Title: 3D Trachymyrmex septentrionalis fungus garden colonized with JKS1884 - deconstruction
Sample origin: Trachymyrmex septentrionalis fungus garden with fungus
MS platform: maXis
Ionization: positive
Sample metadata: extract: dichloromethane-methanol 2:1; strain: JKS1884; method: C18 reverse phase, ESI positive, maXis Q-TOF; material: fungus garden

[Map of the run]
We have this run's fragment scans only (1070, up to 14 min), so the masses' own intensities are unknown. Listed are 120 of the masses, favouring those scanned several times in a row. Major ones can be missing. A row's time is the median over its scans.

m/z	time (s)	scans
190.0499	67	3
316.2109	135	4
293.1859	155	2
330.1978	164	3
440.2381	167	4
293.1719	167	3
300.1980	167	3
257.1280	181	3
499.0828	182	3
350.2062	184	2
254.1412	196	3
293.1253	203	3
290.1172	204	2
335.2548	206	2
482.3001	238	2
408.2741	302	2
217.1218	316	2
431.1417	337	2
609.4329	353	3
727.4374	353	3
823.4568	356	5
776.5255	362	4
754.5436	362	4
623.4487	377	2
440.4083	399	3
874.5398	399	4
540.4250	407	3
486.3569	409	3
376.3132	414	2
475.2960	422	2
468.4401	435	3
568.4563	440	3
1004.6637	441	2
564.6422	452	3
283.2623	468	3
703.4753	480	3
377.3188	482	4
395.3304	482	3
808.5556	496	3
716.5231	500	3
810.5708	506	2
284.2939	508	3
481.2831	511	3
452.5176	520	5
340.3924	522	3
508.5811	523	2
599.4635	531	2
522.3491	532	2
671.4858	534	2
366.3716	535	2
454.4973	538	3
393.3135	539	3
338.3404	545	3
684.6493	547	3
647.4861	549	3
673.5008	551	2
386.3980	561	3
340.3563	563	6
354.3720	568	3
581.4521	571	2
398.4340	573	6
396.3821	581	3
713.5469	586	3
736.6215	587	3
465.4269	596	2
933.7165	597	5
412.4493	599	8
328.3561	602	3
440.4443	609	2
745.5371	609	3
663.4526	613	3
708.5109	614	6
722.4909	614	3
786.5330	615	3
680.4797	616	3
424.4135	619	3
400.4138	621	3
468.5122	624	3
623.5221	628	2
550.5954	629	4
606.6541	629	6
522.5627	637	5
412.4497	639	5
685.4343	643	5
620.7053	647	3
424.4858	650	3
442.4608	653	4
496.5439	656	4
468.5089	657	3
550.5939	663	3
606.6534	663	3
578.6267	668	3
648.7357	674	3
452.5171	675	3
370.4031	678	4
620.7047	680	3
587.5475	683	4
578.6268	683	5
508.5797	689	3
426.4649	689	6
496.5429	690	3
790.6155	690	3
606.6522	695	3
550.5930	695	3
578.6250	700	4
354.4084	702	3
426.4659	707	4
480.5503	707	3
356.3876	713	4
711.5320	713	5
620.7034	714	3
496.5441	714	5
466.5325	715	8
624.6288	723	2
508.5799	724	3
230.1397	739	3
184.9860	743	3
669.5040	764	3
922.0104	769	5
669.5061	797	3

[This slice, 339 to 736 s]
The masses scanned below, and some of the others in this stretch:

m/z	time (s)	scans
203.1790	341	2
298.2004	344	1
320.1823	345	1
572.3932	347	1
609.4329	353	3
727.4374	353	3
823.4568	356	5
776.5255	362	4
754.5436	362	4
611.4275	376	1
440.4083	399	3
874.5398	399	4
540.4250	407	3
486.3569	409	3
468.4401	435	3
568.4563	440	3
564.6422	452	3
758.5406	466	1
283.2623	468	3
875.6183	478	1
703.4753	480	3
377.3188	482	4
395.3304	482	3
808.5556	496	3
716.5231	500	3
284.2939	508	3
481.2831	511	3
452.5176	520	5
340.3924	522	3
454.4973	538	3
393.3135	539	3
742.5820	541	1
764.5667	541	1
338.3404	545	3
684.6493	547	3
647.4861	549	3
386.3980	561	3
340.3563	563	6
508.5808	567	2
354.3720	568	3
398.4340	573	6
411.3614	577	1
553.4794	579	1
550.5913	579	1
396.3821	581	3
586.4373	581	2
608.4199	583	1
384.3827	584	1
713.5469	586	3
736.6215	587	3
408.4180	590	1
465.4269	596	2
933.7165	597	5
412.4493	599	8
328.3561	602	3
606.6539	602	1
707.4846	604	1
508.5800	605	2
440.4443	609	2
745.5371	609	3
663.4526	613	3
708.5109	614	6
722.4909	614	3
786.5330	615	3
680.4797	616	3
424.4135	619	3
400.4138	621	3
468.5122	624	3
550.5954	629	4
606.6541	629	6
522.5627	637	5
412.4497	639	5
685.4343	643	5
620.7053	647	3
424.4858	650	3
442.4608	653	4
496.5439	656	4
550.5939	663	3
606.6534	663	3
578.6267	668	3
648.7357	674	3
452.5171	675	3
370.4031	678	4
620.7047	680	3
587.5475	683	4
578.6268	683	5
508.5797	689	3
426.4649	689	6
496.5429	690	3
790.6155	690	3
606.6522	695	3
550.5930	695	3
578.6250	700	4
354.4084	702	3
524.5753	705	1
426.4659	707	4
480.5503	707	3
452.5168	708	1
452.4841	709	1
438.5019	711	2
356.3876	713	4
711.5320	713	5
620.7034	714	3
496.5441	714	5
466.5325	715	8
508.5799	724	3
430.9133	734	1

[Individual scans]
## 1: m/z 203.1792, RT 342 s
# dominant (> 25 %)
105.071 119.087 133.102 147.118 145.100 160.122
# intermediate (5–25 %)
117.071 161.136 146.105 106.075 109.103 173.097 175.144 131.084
Best ion formula, uncertain: C15H23+. Possibly formed in the source.

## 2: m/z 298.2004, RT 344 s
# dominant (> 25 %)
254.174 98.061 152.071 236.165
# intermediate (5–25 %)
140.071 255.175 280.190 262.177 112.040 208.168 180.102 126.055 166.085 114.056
[M+H]+ of C16H27NO4; best candidate, uncertain: penicillenol A2, CCCCCCC(C)C(O)=C1C(=O)C(C(C)O)N(C)C1=O.
Structure candidates for C16H27NO4 [M+H]+, most likely first:
- penicillenol A2, CCCCCCC(C)C(O)=C1C(=O)C(C(C)O)N(C)C1=O, p=66%
- other, p=34%
Peak assignments:
- 114.056 = C5H8NO2+
- 126.055 = C6H8NO2+
- 140.071 = C7H10NO2+
- 152.071 = C8H10NO2+
- 180.102 = C10H14NO2+
- 236.165 = C14H22NO2+ loss of C2H6O2
- 254.174 = C14H24NO3+ loss of C2H4O
- 280.190 = C16H26NO3+ loss of H2O

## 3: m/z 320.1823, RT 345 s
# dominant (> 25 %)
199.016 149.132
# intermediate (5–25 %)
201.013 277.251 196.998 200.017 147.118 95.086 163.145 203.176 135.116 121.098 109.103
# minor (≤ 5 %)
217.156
Comes out with scan 2, and together they fit one molecule, C16H27NO4, as [M+H]+ there and [M+Na]+ here. That would make the ion C16H27NNaO4+.

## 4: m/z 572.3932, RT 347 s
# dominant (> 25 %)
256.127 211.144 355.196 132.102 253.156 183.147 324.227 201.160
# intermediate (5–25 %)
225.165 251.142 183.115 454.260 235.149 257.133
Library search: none. No confident formula. Fragments with one fitting formula: 132.102 C6H14NO2+.

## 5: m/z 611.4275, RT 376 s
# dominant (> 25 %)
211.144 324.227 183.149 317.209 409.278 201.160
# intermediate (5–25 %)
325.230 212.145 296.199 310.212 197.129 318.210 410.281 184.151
Best ion formula, uncertain: C36H60NaO6+. Another ion of the same compound would help confirm this. Much of the strong signal is not assigned to this ion.

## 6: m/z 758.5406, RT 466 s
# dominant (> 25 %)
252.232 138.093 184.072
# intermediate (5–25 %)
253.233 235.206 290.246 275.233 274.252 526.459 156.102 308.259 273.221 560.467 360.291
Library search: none. No confident formula.

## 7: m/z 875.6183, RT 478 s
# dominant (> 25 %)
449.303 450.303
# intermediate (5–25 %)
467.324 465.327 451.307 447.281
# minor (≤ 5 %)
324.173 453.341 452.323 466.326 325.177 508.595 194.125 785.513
Best ion formula, uncertain: C56H84NaO6+. This scan alone may not settle the call.

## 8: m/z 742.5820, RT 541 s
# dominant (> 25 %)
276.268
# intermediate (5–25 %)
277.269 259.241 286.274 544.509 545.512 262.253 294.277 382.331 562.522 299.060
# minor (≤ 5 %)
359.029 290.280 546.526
Lipid HexCer 36:2;O3 (C42H79NO9, [M+H]+); chains and positions are not fixed.
Peak assignments:
- 259.241 = C19H31+
- 262.253 = C18H32N+
- 276.268 = C19H34N+
- 286.274 = C17H36NO2+
- 382.331 = C23H44NO3+
- 544.509 = C36H66NO2+
- 545.512 = C33H69O5+
- 546.526 = C36H68NO2+
- 562.522 = C36H68NO3+

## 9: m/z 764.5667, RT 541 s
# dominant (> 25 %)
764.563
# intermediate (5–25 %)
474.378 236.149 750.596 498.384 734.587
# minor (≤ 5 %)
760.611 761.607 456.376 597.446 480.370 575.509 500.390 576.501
Appears at about the same time as scan 8, and the two masses fit one molecule, C42H79NO9, as [M+H]+ there and [M+Na]+ here. The ion is then C42H79NNaO9+.

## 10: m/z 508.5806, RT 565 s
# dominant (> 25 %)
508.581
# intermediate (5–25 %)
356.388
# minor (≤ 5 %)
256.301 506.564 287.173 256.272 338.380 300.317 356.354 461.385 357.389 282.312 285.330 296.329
Best ion formula, uncertain: C35H74N+.

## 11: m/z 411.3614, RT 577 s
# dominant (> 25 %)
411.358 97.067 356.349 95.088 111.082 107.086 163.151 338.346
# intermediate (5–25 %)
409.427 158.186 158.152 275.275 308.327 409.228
Composition C29H47O+; not identified further. This scan alone may not settle the call.

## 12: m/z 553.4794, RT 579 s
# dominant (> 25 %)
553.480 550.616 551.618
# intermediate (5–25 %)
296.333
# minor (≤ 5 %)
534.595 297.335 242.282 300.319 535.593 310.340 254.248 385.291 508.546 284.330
Best ion formula, uncertain: C32H66NaO5+. Another ion of the same compound would help confirm this.

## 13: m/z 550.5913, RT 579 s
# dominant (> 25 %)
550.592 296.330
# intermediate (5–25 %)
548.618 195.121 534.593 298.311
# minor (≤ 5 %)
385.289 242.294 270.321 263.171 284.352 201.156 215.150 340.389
Best ion formula, uncertain: C37H76NO+. This scan alone may not settle the call.
Peak assignments:
- 296.330 = C20H42N+
- 298.311 = C19H40NO+
- 550.592 = C37H76NO+ (precursor)

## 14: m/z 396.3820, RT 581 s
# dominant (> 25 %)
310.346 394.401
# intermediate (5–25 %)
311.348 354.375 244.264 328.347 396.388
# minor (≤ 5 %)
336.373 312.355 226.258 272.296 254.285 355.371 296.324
Best ion formula, uncertain: C25H50NO2+. This scan alone may not settle the call.
Peak assignments:
- 244.264 = C15H34NO+
- 310.346 = C21H44N+ loss of C4H6O2
- 396.388 = C25H50NO2+ (precursor)

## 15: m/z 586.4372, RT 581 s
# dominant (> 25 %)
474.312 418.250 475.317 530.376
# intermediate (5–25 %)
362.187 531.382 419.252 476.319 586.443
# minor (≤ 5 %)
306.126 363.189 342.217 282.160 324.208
Likely formula C36H60NO3P ([M+H]+, ion C36H61NO3P+).
Structure candidates for C36H60NO3P [M+H]+, most likely first:
- CCCCN(CCCC)P(=O)(Oc1ccc(C(C)(C)C)cc1C(C)(C)C)Oc1ccc(C(C)(C)C)cc1C(C)(C)C (in silico), p=11%
- CC(C)(C)c1cc(C(C)(C)C)c(OP(N)(=O)Oc2c(C(C)(C)C)cc(C(C)(C)C)cc2C(C)(C)C)c(C(C)(C)C)c1 (in silico), p=3%
- other, p=86%
Peak assignments:
- 306.126 = C16H21NO3P+
- 362.187 = C20H29NO3P+
- 418.250 = C24H37NO3P+
- 474.312 = C28H45NO3P+
- 530.376 = C32H53NO3P+ loss of C4H8
- 586.443 = C36H61NO3P+ (precursor)

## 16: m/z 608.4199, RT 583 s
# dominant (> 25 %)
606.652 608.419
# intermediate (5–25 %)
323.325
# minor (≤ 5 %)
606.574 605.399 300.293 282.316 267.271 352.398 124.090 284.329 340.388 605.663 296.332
Elutes with scan 15, and together they fit one molecule, C36H60NO3P, as [M+H]+ there and [M+Na]+ here. So this ion is probably C36H60NNaO3P+.

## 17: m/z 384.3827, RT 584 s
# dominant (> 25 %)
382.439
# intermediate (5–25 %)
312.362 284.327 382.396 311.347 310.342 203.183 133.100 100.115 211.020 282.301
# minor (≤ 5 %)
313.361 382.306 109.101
Composition C24H50NO2+; not identified further. Much of the strong signal is not assigned to this ion.

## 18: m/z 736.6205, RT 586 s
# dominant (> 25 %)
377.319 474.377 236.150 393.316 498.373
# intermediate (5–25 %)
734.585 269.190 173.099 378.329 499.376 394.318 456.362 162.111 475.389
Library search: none. No confident formula.

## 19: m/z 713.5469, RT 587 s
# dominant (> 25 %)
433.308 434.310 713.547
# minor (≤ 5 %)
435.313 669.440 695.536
Best ion formula, uncertain: C46H74NaO4+.

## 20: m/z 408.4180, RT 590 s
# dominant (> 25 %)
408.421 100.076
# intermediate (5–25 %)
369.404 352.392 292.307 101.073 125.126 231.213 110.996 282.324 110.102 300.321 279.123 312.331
Best ion formula, uncertain: C27H54NO+. This scan alone may not settle the call.

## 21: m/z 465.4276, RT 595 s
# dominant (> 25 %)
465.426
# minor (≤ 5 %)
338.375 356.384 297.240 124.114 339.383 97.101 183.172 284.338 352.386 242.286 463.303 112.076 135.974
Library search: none. No confident formula. Fragments with one fitting formula: 112.076 C6H10NO+, 97.101 C7H13+.

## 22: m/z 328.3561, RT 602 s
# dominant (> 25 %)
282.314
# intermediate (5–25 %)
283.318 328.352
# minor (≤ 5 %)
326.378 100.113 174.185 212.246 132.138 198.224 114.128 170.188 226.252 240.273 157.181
Likely formula C21H45NO ([M+H]+, ion C21H46NO+). This scan alone may not settle the call.
Peak assignments:
- 282.314 = C19H40N+ loss of C2H6O

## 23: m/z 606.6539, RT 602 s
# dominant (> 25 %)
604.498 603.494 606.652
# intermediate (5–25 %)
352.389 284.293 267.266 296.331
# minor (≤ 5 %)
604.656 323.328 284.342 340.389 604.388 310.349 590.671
Reads as siloxane background ion. This scan alone may not settle the call.

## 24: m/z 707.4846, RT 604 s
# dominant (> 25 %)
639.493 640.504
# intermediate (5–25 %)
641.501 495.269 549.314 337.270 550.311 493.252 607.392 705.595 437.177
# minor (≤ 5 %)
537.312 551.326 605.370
Best ion formula, uncertain: C42H68NaO7+. Another ion of the same compound would help confirm this.
Peak assignments:
- 337.270 = C19H38NaO3+
- 640.504 = C41H68O5+•

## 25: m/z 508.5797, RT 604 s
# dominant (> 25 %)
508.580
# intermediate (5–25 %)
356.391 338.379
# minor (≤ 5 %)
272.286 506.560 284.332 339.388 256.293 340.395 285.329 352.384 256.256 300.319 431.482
Best ion formula, uncertain: C35H74N+.

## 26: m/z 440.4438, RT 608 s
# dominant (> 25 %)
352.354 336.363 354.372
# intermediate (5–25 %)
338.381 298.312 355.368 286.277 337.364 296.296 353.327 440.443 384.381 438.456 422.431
Best ion formula, uncertain: C28H58NO2+. This scan alone may not settle the call.

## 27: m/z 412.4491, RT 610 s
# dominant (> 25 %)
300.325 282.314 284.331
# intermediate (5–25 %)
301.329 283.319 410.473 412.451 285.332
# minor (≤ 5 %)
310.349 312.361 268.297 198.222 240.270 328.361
Best ion formula, uncertain: C27H58NO+.
Peak assignments:
- 282.314 = C19H40N+
- 284.331 = C19H42N+
- 300.325 = C19H42NO+
- 310.349 = C21H44N+
- 312.361 = C21H46N+
- 412.451 = C27H58NO+ (precursor)

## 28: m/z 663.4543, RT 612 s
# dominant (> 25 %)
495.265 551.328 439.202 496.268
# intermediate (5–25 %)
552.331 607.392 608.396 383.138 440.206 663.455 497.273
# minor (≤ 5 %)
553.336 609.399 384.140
[M+H]+, C42H63O4P, CC(C)(C)c1ccc(OP(=O)(Oc2ccc(C(C)(C)C)cc2C(C)(C)C)Oc2ccc(C(C)(C)C)cc2C(C)(C)C)c(C(C)(C)C)c1, Tris(2,4-di-tert-butylphenyl)phosphate [level 2].
Peak assignments:
- 439.202 = C26H32O4P+
- 495.265 = C30H40O4P+
- 551.328 = C34H48O4P+
- 607.392 = C38H56O4P+ loss of C4H8
- 663.455 = C42H64O4P+ (precursor)

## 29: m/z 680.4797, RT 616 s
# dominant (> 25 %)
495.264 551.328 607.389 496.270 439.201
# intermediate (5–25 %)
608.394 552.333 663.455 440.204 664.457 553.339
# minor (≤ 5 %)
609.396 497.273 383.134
Elutes with scan 28, and the two masses fit one molecule, C42H63O4P, as [M+H]+ there and [M+NH4]+ here. [M+NH4]+ of C42H63O4P, probably Tris(2,4-di-tert-butylphenyl)phosphate, CC(C)(C)c1ccc(OP(=O)(Oc2ccc(C(C)(C)C)cc2C(C)(C)C)Oc2ccc(C(C)(C)C)cc2C(C)(C)C)c(C(C)(C)C)c1. Class: Organic phosphoric acids and derivatives.
Structure candidates for C42H63O4P [M+NH4]+, most likely first:
- Tris(2,4-di-tert-butylphenyl)phosphate, CC(C)(C)c1ccc(OP(=O)(Oc2ccc(C(C)(C)C)cc2C(C)(C)C)Oc2ccc(C(C)(C)C)cc2C(C)(C)C)c(C(C)(C)C)c1, p=80%
- other, p=20%
Peak assignments:
- 439.201 = C26H32O4P+
- 495.264 = C30H40O4P+
- 551.328 = C34H48O4P+
- 607.389 = C38H56O4P+ loss of C4H11N
- 663.455 = C42H64O4P+ loss of NH3

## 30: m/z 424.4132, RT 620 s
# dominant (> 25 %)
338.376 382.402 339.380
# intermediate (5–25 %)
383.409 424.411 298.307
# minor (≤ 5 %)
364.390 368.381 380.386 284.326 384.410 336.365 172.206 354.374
Best ion formula, uncertain: C27H54NO2+. This scan alone may not settle the call.
Peak assignments:
- 338.376 = C23H48N+ loss of C4H6O2
- 424.411 = C27H54NO2+ (precursor)

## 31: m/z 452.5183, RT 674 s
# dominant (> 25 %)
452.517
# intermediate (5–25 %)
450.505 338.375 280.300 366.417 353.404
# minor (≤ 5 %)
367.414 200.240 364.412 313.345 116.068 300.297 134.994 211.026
Best ion formula, uncertain: C31H66N+.

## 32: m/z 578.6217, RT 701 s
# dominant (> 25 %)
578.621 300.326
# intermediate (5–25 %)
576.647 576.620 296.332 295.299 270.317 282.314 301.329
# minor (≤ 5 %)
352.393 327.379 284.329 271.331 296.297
Best ion formula, uncertain: C39H80NO+. This scan alone may not settle the call.
Peak assignments:
- 270.317 = C18H40N+
- 282.314 = C19H40N+
- 295.299 = C20H39O+
- 296.332 = C20H42N+
- 300.326 = C19H42NO+
- 352.393 = C24H50N+
- 578.621 = C39H80NO+ (precursor)

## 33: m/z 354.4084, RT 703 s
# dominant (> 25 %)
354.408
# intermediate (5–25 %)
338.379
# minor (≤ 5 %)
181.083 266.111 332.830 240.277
Composition C24H52N+; not identified further.

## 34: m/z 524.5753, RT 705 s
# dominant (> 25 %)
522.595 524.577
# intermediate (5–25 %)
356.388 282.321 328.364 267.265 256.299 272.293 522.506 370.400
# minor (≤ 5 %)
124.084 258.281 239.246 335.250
Best ion formula, uncertain: C35H74NO+.

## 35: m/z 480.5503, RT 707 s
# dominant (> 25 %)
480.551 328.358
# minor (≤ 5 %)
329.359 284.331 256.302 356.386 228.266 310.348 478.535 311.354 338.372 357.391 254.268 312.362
Best ion formula, uncertain: C33H70N+. This scan alone may not settle the call.

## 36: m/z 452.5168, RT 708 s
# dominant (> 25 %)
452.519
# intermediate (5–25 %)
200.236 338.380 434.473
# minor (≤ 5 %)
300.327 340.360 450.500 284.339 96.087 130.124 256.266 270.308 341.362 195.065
Best ion formula, uncertain: C31H66N+. This scan alone may not settle the call.

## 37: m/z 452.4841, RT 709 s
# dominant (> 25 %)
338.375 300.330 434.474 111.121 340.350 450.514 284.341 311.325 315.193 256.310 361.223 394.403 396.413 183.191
Best ion formula, uncertain: C30H62NO+. This scan alone may not settle the call.

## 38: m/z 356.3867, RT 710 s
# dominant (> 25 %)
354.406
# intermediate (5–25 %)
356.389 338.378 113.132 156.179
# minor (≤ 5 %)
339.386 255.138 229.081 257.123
Best ion formula, uncertain: C23H50NO+. This scan alone may not settle the call. Much of the strong signal is not assigned to this ion.

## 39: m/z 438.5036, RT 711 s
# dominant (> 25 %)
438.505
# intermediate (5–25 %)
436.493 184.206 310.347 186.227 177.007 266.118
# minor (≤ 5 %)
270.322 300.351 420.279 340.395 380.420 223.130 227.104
Best ion formula, uncertain: C30H64N+. This scan alone may not settle the call.

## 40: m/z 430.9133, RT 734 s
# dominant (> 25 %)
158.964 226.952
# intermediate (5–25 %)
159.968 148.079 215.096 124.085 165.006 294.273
Reads as salt cluster ion.

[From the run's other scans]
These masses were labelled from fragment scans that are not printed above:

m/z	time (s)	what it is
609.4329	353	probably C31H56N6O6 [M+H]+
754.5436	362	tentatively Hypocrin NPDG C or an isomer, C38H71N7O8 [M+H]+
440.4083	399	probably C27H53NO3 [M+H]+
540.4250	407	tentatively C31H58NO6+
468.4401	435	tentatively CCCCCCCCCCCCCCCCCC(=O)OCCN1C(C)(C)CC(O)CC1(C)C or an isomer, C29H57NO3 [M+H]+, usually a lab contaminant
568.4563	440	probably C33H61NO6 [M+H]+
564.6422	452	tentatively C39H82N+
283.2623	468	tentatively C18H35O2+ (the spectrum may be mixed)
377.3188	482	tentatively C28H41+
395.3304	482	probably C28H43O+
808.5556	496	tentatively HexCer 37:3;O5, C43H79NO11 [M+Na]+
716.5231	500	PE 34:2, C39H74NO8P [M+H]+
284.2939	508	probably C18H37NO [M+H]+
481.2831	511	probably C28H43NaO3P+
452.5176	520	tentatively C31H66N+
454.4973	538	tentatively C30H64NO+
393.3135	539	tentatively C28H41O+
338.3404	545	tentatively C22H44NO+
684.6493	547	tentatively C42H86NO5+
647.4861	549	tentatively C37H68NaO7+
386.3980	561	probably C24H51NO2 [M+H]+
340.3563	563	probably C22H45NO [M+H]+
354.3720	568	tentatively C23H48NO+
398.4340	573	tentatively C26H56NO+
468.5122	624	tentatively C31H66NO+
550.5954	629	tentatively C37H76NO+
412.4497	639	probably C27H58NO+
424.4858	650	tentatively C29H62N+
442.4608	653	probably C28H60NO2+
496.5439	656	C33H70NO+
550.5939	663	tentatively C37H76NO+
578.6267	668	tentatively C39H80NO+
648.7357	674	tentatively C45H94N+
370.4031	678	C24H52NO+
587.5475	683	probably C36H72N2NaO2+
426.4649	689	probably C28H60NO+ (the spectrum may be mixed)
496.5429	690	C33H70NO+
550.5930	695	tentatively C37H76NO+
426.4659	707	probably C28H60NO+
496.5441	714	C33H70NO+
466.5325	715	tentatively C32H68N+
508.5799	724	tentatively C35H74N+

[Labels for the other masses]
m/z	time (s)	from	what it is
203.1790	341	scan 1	tentatively C15H23+
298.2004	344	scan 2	tentatively penicillenol A2, C16H27NO4 [M+H]+
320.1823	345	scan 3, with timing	probably [M+Na]+ of the molecule that gives 298.2004 (tentatively penicillenol A2)
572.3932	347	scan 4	no label
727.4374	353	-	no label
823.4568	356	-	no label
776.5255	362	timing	probably [M+Na]+ of the molecule that gives 754.5436 (tentatively Hypocrin NPDG C or an isomer)
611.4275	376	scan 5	tentatively C36H60NaO6+ (the spectrum may be mixed)
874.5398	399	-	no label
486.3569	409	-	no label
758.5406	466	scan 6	no label
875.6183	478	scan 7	tentatively C56H84NaO6+
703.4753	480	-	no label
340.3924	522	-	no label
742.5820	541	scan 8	HexCer 36:2;O3, C42H79NO9 [M+H]+
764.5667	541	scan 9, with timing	probably [M+Na]+ of the molecule that gives 742.5820 (HexCer 36:2;O3)
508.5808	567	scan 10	tentatively C35H74N+
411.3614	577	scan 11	probably C29H47O+
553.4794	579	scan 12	tentatively C32H66NaO5+
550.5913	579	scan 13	tentatively C37H76NO+
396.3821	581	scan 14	tentatively C25H50NO2+
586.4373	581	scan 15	probably C36H60NO3P [M+H]+
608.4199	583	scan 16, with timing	probably [M+Na]+ of the molecule that gives 586.4373 (C36H60NO3P)
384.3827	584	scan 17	probably C24H50NO2+ (the spectrum may be mixed)
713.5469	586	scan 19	tentatively C46H74NaO4+
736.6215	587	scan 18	no label
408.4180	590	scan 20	tentatively C27H54NO+
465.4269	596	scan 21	no label
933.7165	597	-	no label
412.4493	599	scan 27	tentatively C27H58NO+
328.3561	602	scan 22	probably C21H45NO [M+H]+
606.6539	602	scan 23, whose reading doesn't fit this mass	no label
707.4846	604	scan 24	tentatively C42H68NaO7+
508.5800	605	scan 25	tentatively C35H74N+
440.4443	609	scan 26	tentatively C28H58NO2+
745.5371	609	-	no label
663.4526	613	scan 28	putatively Tris(2,4-di-tert-butylphenyl)phosphate, C42H63O4P [M+H]+, usually a lab contaminant
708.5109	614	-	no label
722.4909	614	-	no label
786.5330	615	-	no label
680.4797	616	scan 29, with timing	probably [M+NH4]+ of the molecule that gives 663.4526 (putatively Tris(2,4-di-tert-butylphenyl)phosphate), usually a lab contaminant
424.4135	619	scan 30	tentatively C27H54NO2+
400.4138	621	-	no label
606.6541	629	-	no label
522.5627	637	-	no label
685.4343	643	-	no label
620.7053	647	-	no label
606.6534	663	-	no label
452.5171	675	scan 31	tentatively C31H66N+
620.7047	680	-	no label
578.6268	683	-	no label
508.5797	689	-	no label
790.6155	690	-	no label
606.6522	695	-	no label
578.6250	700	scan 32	tentatively C39H80NO+
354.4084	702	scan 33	probably C24H52N+
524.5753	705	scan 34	tentatively C35H74NO+
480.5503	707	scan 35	tentatively C33H70N+
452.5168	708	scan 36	tentatively C31H66N+
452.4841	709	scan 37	tentatively C30H62NO+
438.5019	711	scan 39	tentatively C30H64N+
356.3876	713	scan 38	tentatively C23H50NO+ (the spectrum may be mixed)
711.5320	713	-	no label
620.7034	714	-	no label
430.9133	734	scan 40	probably a salt cluster ion

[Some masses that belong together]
- At 344 s, 2 masses probably come from one molecule, tentatively penicillenol A2 (C16H27NO4): 298.2004 [M+H]+ and 320.1823 [M+Na]+.
- At 362 s, 2 masses probably come from one molecule, tentatively Hypocrin NPDG C or an isomer (C38H71N7O8): 754.5436 [M+H]+ and 776.5255 [M+Na]+.
- At 541 s, 2 masses probably come from one molecule, HexCer 36:2;O3 (C42H79NO9): 742.5820 [M+H]+ and 764.5667 [M+Na]+.
- At 581 s, 2 masses probably come from one molecule, C36H60NO3P: 586.4373 [M+H]+ and 608.4199 [M+Na]+.
- At 613 s, 2 masses probably come from one molecule, putatively Tris(2,4-di-tert-butylphenyl)phosphate (C42H63O4P), usually a lab contaminant: 663.4526 [M+H]+ and 680.4797 [M+NH4]+.